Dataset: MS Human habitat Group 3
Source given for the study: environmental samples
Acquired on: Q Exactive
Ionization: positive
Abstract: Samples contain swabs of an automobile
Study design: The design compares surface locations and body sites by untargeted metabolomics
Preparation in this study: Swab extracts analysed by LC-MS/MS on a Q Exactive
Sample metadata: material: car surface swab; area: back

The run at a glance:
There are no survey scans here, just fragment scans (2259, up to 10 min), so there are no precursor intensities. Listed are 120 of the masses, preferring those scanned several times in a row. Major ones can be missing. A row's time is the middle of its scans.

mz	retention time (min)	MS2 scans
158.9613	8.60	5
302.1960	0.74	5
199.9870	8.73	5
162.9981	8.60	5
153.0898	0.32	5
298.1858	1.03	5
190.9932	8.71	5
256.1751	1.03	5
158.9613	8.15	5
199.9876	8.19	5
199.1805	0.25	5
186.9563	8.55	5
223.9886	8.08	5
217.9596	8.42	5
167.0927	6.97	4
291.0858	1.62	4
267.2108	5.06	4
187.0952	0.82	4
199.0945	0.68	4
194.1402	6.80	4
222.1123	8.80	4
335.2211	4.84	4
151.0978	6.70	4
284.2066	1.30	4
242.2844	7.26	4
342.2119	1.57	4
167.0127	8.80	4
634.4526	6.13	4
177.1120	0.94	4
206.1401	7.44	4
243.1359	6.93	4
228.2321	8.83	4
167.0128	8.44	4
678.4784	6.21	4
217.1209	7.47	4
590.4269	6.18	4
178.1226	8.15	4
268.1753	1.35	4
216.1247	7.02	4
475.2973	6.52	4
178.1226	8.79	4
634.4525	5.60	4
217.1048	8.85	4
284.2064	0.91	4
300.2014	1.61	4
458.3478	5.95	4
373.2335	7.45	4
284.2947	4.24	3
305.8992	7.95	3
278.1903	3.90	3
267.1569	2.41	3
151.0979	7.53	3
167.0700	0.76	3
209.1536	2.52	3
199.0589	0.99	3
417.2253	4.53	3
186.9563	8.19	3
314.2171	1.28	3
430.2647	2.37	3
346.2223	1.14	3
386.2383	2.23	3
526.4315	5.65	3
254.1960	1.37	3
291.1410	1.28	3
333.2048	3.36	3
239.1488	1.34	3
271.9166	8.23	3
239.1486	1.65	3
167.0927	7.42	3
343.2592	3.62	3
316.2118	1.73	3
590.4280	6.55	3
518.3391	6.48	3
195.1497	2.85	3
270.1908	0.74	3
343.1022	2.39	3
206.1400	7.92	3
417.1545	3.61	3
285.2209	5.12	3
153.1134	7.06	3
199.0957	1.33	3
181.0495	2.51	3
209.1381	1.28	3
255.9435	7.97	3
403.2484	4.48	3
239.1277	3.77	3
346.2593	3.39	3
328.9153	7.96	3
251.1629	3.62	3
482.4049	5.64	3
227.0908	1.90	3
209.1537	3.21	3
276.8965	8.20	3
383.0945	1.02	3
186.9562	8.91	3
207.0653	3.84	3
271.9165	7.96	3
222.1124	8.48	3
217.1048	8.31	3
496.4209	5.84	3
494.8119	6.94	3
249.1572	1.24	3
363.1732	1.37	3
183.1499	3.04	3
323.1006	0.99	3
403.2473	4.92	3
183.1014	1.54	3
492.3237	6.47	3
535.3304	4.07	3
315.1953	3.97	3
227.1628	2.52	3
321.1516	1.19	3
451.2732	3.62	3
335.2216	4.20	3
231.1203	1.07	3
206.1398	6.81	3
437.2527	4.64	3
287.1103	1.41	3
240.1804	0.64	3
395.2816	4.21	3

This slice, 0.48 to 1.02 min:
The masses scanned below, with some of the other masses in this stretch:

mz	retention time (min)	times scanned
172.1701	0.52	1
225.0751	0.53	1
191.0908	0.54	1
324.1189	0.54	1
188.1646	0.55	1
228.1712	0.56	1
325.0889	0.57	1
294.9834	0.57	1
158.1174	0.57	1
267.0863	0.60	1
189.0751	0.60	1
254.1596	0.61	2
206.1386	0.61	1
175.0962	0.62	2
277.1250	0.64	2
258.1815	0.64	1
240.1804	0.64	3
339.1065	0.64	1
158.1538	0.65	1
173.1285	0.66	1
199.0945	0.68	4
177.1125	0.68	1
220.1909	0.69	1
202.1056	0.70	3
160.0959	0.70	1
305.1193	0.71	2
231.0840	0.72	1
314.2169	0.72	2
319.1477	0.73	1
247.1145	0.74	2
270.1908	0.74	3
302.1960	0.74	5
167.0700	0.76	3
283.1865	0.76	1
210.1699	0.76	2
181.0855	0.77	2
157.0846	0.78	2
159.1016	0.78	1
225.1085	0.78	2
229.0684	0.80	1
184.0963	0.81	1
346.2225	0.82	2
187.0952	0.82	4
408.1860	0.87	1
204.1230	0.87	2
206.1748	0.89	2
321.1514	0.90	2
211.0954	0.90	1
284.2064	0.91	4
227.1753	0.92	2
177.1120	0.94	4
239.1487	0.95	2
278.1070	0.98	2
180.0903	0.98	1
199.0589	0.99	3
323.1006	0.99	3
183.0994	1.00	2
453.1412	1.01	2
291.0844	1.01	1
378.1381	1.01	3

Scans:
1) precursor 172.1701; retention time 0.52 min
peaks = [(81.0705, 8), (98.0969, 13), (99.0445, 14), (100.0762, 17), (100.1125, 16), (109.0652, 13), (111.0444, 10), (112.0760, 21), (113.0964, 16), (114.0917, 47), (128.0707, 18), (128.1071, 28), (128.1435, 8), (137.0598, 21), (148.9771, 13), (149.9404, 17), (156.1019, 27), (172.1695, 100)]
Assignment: Ion formula probably C10H22NO+.

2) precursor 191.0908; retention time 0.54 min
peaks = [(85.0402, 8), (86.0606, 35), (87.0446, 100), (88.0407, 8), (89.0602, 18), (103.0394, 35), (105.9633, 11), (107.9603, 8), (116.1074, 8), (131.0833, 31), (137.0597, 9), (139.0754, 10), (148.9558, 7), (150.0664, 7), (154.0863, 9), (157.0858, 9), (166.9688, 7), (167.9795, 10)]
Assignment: C8H15O5+; most likely C8H14O5 as [M+H]+. No structure assigned.
Peak formulas, by exact mass:
- 137.0597 C8H9O2+ (3 H2O lost)
- 103.0394 C4H7O3+ (C4H8O2 lost)
- 89.0602 C4H9O2+ (C4H6O3 lost)
- 87.0446 C4H7O2+ (C4H8O3 lost)

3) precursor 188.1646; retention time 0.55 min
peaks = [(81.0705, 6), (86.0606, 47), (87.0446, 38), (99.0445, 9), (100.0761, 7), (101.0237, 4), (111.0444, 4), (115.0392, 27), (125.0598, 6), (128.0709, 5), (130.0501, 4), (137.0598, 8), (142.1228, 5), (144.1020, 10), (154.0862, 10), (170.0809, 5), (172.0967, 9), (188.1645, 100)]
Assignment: C10H22NO2+; most likely C10H21NO2 as [M+H]+. No structure assigned.
Peak formulas, by exact mass:
- 188.1645 C10H22NO2+ (precursor)
- 144.1020 C7H14NO2+ (C3H8 lost)
- 142.1228 C8H16NO+ (C2H6O lost)
- 100.0761 C5H10NO+ (C5H12O lost)
- 99.0445 C5H7O2+
- 87.0446 C4H7O2+ (C6H15N lost)
- 86.0606 C4H8NO+ (C6H14O lost)
- 81.0705 C6H9+

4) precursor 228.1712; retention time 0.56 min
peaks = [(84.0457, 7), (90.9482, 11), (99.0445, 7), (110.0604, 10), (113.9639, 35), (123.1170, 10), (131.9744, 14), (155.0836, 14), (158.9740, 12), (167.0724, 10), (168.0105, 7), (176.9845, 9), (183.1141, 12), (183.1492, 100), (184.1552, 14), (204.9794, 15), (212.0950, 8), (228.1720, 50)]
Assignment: Neutral losses: CH3NO to 183.1492, C2H7N to 183.1141. Fragments with one fitting formula: 123.1170 C9H15+, 110.0604 C6H8NO+, 99.0445 C5H7O2+. No confident formula. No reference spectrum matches.

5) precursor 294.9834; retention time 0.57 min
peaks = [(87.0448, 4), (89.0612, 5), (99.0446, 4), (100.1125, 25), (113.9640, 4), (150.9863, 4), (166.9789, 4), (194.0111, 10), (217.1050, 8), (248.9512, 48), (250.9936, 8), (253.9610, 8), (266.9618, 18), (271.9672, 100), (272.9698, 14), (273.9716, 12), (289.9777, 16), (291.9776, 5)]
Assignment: Likely inorganic or metal-containing ion.

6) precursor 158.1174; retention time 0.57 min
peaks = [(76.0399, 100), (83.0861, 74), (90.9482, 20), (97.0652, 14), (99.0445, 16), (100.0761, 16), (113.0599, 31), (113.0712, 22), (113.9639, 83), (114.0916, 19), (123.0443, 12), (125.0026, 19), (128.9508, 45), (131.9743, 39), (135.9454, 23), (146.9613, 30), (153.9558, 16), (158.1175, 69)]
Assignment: C8H16NO2+; most likely C8H15NO2 as [M+H]+. No structure assigned.

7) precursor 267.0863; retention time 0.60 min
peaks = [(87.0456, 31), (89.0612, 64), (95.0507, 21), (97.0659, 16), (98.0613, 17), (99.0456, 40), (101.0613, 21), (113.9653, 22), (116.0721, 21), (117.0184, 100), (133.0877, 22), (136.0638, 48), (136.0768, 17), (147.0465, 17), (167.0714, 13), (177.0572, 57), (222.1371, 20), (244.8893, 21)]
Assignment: Ion formula probably C13H15O6+. This scan alone may not settle the call. Much of the strong signal is not assigned to this ion.

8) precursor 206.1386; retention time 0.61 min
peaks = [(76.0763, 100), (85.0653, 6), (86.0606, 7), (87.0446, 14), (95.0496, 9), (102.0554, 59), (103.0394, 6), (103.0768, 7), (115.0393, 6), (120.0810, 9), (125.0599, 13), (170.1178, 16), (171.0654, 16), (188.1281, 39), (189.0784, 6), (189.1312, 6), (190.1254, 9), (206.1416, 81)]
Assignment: Level 3: C9H19NO4 | [M+H]+ | Dexpanthenol or isomer | CC(C)(CO)C(O)C(=O)NCCCO.
Peak formulas, by exact mass:
- 188.1281 C9H18NO3+ (H2O lost)
- 170.1178 C9H16NO2+ (2 H2O lost)
- 102.0554 C4H8NO2+ (C5H12O2 lost)
- 95.0496 C6H7O+
- 86.0606 C4H8NO+ (C5H12O3 lost)
- 85.0653 C5H9O+ (C4H11NO3 lost)
- 76.0763 C3H10NO+ (C6H10O3 lost)

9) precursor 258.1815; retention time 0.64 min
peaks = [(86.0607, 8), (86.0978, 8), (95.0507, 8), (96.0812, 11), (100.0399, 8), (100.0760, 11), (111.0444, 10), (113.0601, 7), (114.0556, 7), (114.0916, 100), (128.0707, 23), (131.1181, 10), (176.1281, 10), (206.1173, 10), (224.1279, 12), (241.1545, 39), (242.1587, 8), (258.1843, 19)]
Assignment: The ion is C12H24N3O3+.
Peak formulas, by exact mass:
- 258.1843 C12H24N3O3+ (precursor)
- 241.1545 C12H21N2O3+ (NH3 lost)
- 176.1281 C8H18NO3+ (C4H6N2 lost)
- 131.1181 C6H15N2O+ (C6H9NO2 lost)
- 128.0707 C6H10NO2+ (C6H14N2O lost)
- 114.0916 C6H12NO+ (C6H12N2O2 lost)
- 114.0556 C5H8NO2+ (C7H16N2O lost)
- 113.0601 C6H9O2+ (C6H15N3O lost)
- 111.0444 C6H7O2+ (C6H17N3O lost)
- 100.0760 C5H10NO+ (C7H14N2O2 lost)
- 100.0399 C4H6NO2+ (C8H18N2O lost)
- 96.0812 C6H10N+ (C6H14N2O3 lost)
- 86.0607 C4H8NO+ (C8H16N2O2 lost)

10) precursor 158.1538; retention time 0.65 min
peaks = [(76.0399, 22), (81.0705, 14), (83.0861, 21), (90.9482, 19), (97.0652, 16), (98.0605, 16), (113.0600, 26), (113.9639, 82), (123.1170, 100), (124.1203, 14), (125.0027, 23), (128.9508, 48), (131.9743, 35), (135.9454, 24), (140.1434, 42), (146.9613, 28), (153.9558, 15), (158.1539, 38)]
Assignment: The ion is C9H20NO+. Much of the strong signal is not assigned to this ion.

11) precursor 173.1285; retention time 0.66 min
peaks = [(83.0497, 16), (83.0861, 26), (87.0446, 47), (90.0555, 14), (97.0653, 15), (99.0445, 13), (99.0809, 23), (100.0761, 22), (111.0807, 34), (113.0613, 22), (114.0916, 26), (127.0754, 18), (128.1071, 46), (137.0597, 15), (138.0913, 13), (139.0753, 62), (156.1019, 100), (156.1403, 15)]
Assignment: The ion is C8H17N2O2+.
Peak formulas, by exact mass:
- 156.1019 C8H14NO2+ (NH3 lost)
- 138.0913 C8H12NO+ (H2O + NH3 lost)
- 128.1071 C7H14NO+ (CH3NO lost)
- 127.0754 C7H11O2+ (CH6N2 lost)
- 114.0916 C6H12NO+ (C2H5NO lost)
- 111.0807 C7H11O+ (CH6N2O lost)
- 100.0761 C5H10NO+ (C3H7NO lost)
- 99.0809 C6H11O+ (C2H6N2O lost)
- 99.0445 C5H7O2+ (C3H10N2 lost)
- 97.0653 C6H9O+ (C2H8N2O lost)
- 90.0555 C3H8NO2+ (C5H9N lost)
- 87.0446 C4H7O2+ (C4H10N2 lost)
- 83.0861 C6H11+ (C2H6N2O2 lost)
- 83.0497 C5H7O+ (C3H10N2O lost)

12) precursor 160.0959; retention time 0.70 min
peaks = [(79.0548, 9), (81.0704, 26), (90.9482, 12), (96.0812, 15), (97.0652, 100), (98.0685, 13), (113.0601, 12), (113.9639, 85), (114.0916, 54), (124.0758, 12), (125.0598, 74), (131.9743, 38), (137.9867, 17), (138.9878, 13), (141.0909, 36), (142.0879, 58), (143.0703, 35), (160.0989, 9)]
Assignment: The ion is C7H14NO3+.
Peak formulas, by exact mass:
- 160.0989 C7H14NO3+ (precursor)
- 143.0703 C7H11O3+ (NH3 lost)
- 125.0598 C7H9O2+ (H2O + NH3 lost)
- 113.0601 C6H9O2+ (CH5NO lost)
- 97.0652 C6H9O+ (CH5NO2 lost)
- 81.0704 C6H9+ (CH5NO3 lost)
- 79.0548 C6H7+

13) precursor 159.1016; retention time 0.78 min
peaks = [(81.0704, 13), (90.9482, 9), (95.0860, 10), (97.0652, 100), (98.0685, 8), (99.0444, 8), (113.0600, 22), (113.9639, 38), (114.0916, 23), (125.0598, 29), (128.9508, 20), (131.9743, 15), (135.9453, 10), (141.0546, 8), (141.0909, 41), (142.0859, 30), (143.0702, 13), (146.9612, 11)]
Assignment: The ion is C8H15O3+.
Peak formulas, by exact mass:
- 143.0702 C7H11O3+ (CH4 lost)
- 141.0909 C8H13O2+ (H2O lost)
- 125.0598 C7H9O2+
- 113.0600 C6H9O2+ (C2H6O lost)
- 99.0444 C5H7O2+ (C3H8O lost)
- 97.0652 C6H9O+ (C2H6O2 lost)
- 95.0860 C7H11+ (CH2O2 + H2O lost)
- 81.0704 C6H9+ (C2H6O3 lost)

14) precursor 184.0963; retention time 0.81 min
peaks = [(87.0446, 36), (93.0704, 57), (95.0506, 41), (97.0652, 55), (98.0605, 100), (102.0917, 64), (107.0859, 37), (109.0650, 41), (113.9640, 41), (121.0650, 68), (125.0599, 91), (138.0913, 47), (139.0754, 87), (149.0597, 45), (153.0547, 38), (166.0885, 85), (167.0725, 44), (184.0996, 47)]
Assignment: The ion is C9H14NO3+.
Peak formulas, by exact mass:
- 153.0547 C8H9O3+ (CH5N lost)
- 149.0597 C9H9O2+ (H2O + NH3 lost)
- 139.0754 C8H11O2+ (CH3NO lost)
- 138.0913 C8H12NO+ (CH2O2 lost)
- 125.0599 C7H9O2+ (C2H5NO lost)
- 121.0650 C8H9O+ (CH5NO2 lost)
- 109.0650 C7H9O+ (C2H5NO2 lost)
- 107.0859 C8H11+ (CH3NO3 lost)
- 102.0917 C5H12NO+ (C4H2O2 lost)
- 98.0605 C5H8NO+ (C4H6O2 lost)
- 97.0652 C6H9O+ (C3H5NO2 lost)
- 93.0704 C7H9+ (C2H5NO3 lost)
- 87.0446 C4H7O2+ (C5H7NO lost)

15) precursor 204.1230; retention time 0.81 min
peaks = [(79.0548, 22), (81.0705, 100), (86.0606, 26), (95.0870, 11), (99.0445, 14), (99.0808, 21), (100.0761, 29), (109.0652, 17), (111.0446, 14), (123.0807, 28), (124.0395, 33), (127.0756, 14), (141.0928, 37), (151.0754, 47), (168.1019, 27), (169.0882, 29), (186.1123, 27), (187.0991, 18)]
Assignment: The ion is C9H18NO4+.
Peak formulas, by exact mass:
- 186.1123 C9H16NO3+ (H2O lost)
- 168.1019 C9H14NO2+ (2 H2O lost)
- 151.0754 C9H11O2+ (2 H2O + NH3 lost)
- 127.0756 C7H11O2+ (C2H7NO2 lost)
- 123.0807 C8H11O+
- 111.0446 C6H7O2+
- 109.0652 C7H9O+
- 99.0808 C6H11O+ (C3H7NO3 lost)
- 99.0445 C5H7O2+ (C4H11NO2 lost)
- 81.0705 C6H9+ (C3H9NO4 lost)
- 79.0548 C6H7+

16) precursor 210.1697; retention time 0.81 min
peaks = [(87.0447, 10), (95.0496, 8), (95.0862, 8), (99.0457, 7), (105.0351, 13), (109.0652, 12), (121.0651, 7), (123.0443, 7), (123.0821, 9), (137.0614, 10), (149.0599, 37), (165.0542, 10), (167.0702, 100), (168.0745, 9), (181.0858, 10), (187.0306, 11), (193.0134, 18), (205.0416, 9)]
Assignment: No confident formula. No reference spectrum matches.

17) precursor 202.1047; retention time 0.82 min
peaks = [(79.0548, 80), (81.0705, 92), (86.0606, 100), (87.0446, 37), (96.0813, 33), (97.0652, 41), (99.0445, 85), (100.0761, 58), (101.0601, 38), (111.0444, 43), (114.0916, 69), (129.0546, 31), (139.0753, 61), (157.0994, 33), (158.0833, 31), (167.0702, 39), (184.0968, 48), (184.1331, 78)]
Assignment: Tentative formulas, best first: C7H17NNaO4+ 0.13. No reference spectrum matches.

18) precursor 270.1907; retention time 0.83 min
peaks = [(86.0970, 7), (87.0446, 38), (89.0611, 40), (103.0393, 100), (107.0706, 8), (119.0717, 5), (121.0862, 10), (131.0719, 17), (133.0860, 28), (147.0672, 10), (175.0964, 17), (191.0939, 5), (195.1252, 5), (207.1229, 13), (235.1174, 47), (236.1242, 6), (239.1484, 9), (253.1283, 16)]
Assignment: C11H28NO6+; most likely C11H24O6 as [M+NH4]+. No structure assigned. This scan alone may not settle the call.
Peak formulas, by exact mass:
- 239.1484 C10H23O6+ (CH5N lost)
- 207.1229 C9H19O5+
- 175.0964 C8H15O4+
- 121.0862 C5H13O3+ (C6H15NO3 lost)
- 107.0706 C4H11O3+ (C7H17NO3 lost)
- 103.0393 C4H7O3+
- 87.0446 C4H7O2+

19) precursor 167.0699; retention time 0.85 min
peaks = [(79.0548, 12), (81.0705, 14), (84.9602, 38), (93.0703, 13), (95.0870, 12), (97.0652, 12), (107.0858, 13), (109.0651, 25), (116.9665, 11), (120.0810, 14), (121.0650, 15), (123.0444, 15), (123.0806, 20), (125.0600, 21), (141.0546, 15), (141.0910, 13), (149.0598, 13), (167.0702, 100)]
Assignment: Neutral losses: C2H2O to 125.0600, CO2 to 123.0806, CH2O2 to 121.0650, C3H2O3 to 81.0705. Fragments with one fitting formula: 123.0444 C7H7O2+, 109.0651 C7H9O+, 107.0858 C8H11+, 97.0652 C6H9O+, 93.0703 C7H9+, 81.0705 C6H9+, 79.0548 C6H7+. No confident formula. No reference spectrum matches.

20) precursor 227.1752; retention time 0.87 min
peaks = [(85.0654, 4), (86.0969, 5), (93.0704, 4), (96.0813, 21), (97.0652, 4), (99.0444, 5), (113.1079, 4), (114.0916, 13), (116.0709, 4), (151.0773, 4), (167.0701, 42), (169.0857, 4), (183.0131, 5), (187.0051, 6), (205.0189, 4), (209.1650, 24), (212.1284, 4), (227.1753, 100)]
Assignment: The ion is C12H23N2O2+. This scan alone may not settle the call.
Peak formulas, by exact mass:
- 227.1753 C12H23N2O2+ (precursor)
- 209.1650 C12H21N2O+ (H2O lost)
- 116.0709 C5H10NO2+ (C7H13N lost)
- 114.0916 C6H12NO+ (C6H11NO lost)
- 113.1079 C6H13N2+ (C6H10O2 lost)
- 99.0444 C5H7O2+ (C7H16N2 lost)
- 97.0652 C6H9O+ (C6H14N2O lost)
- 96.0813 C6H10N+ (C6H13NO2 lost)
- 93.0704 C7H9+ (C5H14N2O2 lost)
- 86.0969 C5H12N+ (C7H11NO2 lost)
- 85.0654 C5H9O+ (C7H14N2O lost)

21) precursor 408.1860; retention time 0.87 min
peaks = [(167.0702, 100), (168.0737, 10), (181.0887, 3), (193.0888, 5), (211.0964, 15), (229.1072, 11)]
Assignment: Tentatively COc1cc(CC(O)CO)cc(OC)c1OC1OC(CO)C(O)C(O)C1O or a related isomer (C17H26O10, [M+NH4]+).
Peak formulas, by exact mass:
- 229.1072 C11H17O5+ (C6H13NO5 lost)
- 211.0964 C11H15O4+ (C6H15NO6 lost)
- 167.0702 C9H11O3+

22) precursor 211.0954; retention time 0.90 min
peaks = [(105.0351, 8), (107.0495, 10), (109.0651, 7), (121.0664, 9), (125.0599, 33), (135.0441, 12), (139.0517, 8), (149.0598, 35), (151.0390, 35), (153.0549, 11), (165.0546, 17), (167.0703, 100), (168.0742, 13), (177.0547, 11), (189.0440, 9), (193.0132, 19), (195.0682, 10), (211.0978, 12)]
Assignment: Ion formula probably C11H15O4+. This scan alone may not settle the call.
Peak formulas, by exact mass:
- 211.0978 C11H15O4+ (precursor)
- 177.0547 C10H9O3+
- 167.0703 C9H11O3+ (C2H4O lost)
- 165.0546 C9H9O3+ (C2H6O lost)
- 153.0549 C8H9O3+ (C3H6O lost)
- 151.0390 C8H7O3+ (C3H8O lost)
- 149.0598 C9H9O2+ (C2H6O2 lost)
- 135.0441 C8H7O2+ (C3H8O2 lost)
- 125.0599 C7H9O2+ (C4H6O2 lost)
- 109.0651 C7H9O+ (C4H6O3 lost)
- 107.0495 C7H7O+ (C4H8O3 lost)

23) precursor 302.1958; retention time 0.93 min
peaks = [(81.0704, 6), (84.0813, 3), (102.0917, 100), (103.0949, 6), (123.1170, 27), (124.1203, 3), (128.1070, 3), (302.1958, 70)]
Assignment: Tentatively CC1(C)CC(OC(=O)CCC(=O)O)CC(C)(C)N1CCO (C15H27NO5, [M+H]+).
Peak formulas, by exact mass:
- 302.1958 C15H28NO5+ (precursor)
- 123.1170 C9H15+ (C6H13NO5 lost)
- 102.0917 C5H12NO+
- 81.0704 C6H9+
Possible structures for C15H27NO5 [M+H]+ (probability):
- CC1(C)CC(OC(=O)CCC(=O)O)CC(C)(C)N1CCO, p=66%
- CC1(C)CC(O)CC(C)(C)N1CCOC(=O)CCC(=O)O, p=5%
- CCON1C(C)(C)CC(OC(=O)CCC(=O)O)CC1(C)C, p=4%
- CC(O)N1C(C)(C)CC(OC(=O)CCC(=O)O)CC1(C)C, p=3%
- none of these, p=22%

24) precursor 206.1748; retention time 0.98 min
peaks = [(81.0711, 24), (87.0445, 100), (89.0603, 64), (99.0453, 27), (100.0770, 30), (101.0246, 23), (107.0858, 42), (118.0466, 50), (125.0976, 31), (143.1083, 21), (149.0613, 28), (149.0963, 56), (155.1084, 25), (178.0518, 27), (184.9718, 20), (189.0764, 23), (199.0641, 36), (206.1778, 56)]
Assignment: Fragments with one fitting formula: 89.0603 C4H9O2+. No confident formula. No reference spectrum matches.

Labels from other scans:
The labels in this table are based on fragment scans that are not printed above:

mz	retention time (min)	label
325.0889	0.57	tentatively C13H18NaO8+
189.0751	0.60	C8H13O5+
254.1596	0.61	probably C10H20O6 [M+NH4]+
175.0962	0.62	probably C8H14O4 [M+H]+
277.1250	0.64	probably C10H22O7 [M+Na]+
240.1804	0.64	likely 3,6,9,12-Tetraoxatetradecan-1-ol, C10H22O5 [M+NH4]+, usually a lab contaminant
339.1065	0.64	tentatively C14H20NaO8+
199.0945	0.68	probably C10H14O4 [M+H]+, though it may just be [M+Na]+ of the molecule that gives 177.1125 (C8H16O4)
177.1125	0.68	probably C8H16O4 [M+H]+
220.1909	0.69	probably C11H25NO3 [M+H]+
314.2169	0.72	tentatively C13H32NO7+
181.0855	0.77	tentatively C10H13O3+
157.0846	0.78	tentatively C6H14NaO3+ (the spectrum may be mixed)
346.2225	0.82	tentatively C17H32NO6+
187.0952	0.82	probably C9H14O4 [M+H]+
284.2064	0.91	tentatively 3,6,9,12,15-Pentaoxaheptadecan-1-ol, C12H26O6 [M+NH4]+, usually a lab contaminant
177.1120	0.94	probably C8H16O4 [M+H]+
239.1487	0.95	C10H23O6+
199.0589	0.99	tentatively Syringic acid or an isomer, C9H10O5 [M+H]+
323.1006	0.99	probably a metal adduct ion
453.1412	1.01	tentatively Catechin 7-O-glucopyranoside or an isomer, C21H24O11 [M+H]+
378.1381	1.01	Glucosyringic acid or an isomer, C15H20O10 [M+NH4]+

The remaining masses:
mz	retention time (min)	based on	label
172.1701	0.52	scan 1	tentatively C10H22NO+
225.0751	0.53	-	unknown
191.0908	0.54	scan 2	probably C8H14O5 [M+H]+
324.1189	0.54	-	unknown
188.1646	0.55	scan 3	probably C10H21NO2 [M+H]+
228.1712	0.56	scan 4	unknown
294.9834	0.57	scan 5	probably an inorganic or metal-containing ion
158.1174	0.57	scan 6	probably C8H15NO2 [M+H]+
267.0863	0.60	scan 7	tentatively C13H15O6+ (the spectrum may be mixed)
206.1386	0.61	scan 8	tentatively Dexpanthenol or an isomer, C9H19NO4 [M+H]+
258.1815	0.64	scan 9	C12H24N3O3+
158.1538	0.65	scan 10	probably C9H20NO+ (the spectrum may be mixed)
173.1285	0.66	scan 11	C8H17N2O2+
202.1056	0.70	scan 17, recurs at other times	unknown (perhaps background, or a peak's tail)
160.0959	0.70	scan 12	C7H14NO3+
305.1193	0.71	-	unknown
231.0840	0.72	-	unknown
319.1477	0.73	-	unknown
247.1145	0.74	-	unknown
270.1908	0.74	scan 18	probably C11H24O6 [M+NH4]+
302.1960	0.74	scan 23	tentatively CC1(C)CC(OC(=O)CCC(=O)O)CC(C)(C)N1CCO, C15H27NO5 [M+H]+, usually a lab contaminant
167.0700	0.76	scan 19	unknown
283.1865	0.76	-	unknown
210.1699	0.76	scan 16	unknown
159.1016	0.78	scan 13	C8H15O3+
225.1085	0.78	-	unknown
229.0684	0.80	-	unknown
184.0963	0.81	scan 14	C9H14NO3+
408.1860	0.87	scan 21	tentatively COc1cc(CC(O)CO)cc(OC)c1OC1OC(CO)C(O)C(O)C1O or an isomer, C17H26O10 [M+NH4]+
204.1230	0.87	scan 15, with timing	probably [M+NH4]+ of the molecule that gives 187.0952 (C9H14O4)
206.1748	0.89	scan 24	unknown
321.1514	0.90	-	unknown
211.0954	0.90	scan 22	tentatively C11H15O4+
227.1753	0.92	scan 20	probably C12H23N2O2+
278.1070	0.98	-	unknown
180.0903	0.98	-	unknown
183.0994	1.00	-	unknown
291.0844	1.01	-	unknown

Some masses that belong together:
- At 0.82 min, 2 masses probably come from one molecule, C9H14O4: 187.0952 [M+H]+ and 204.1230 [M+NH4]+.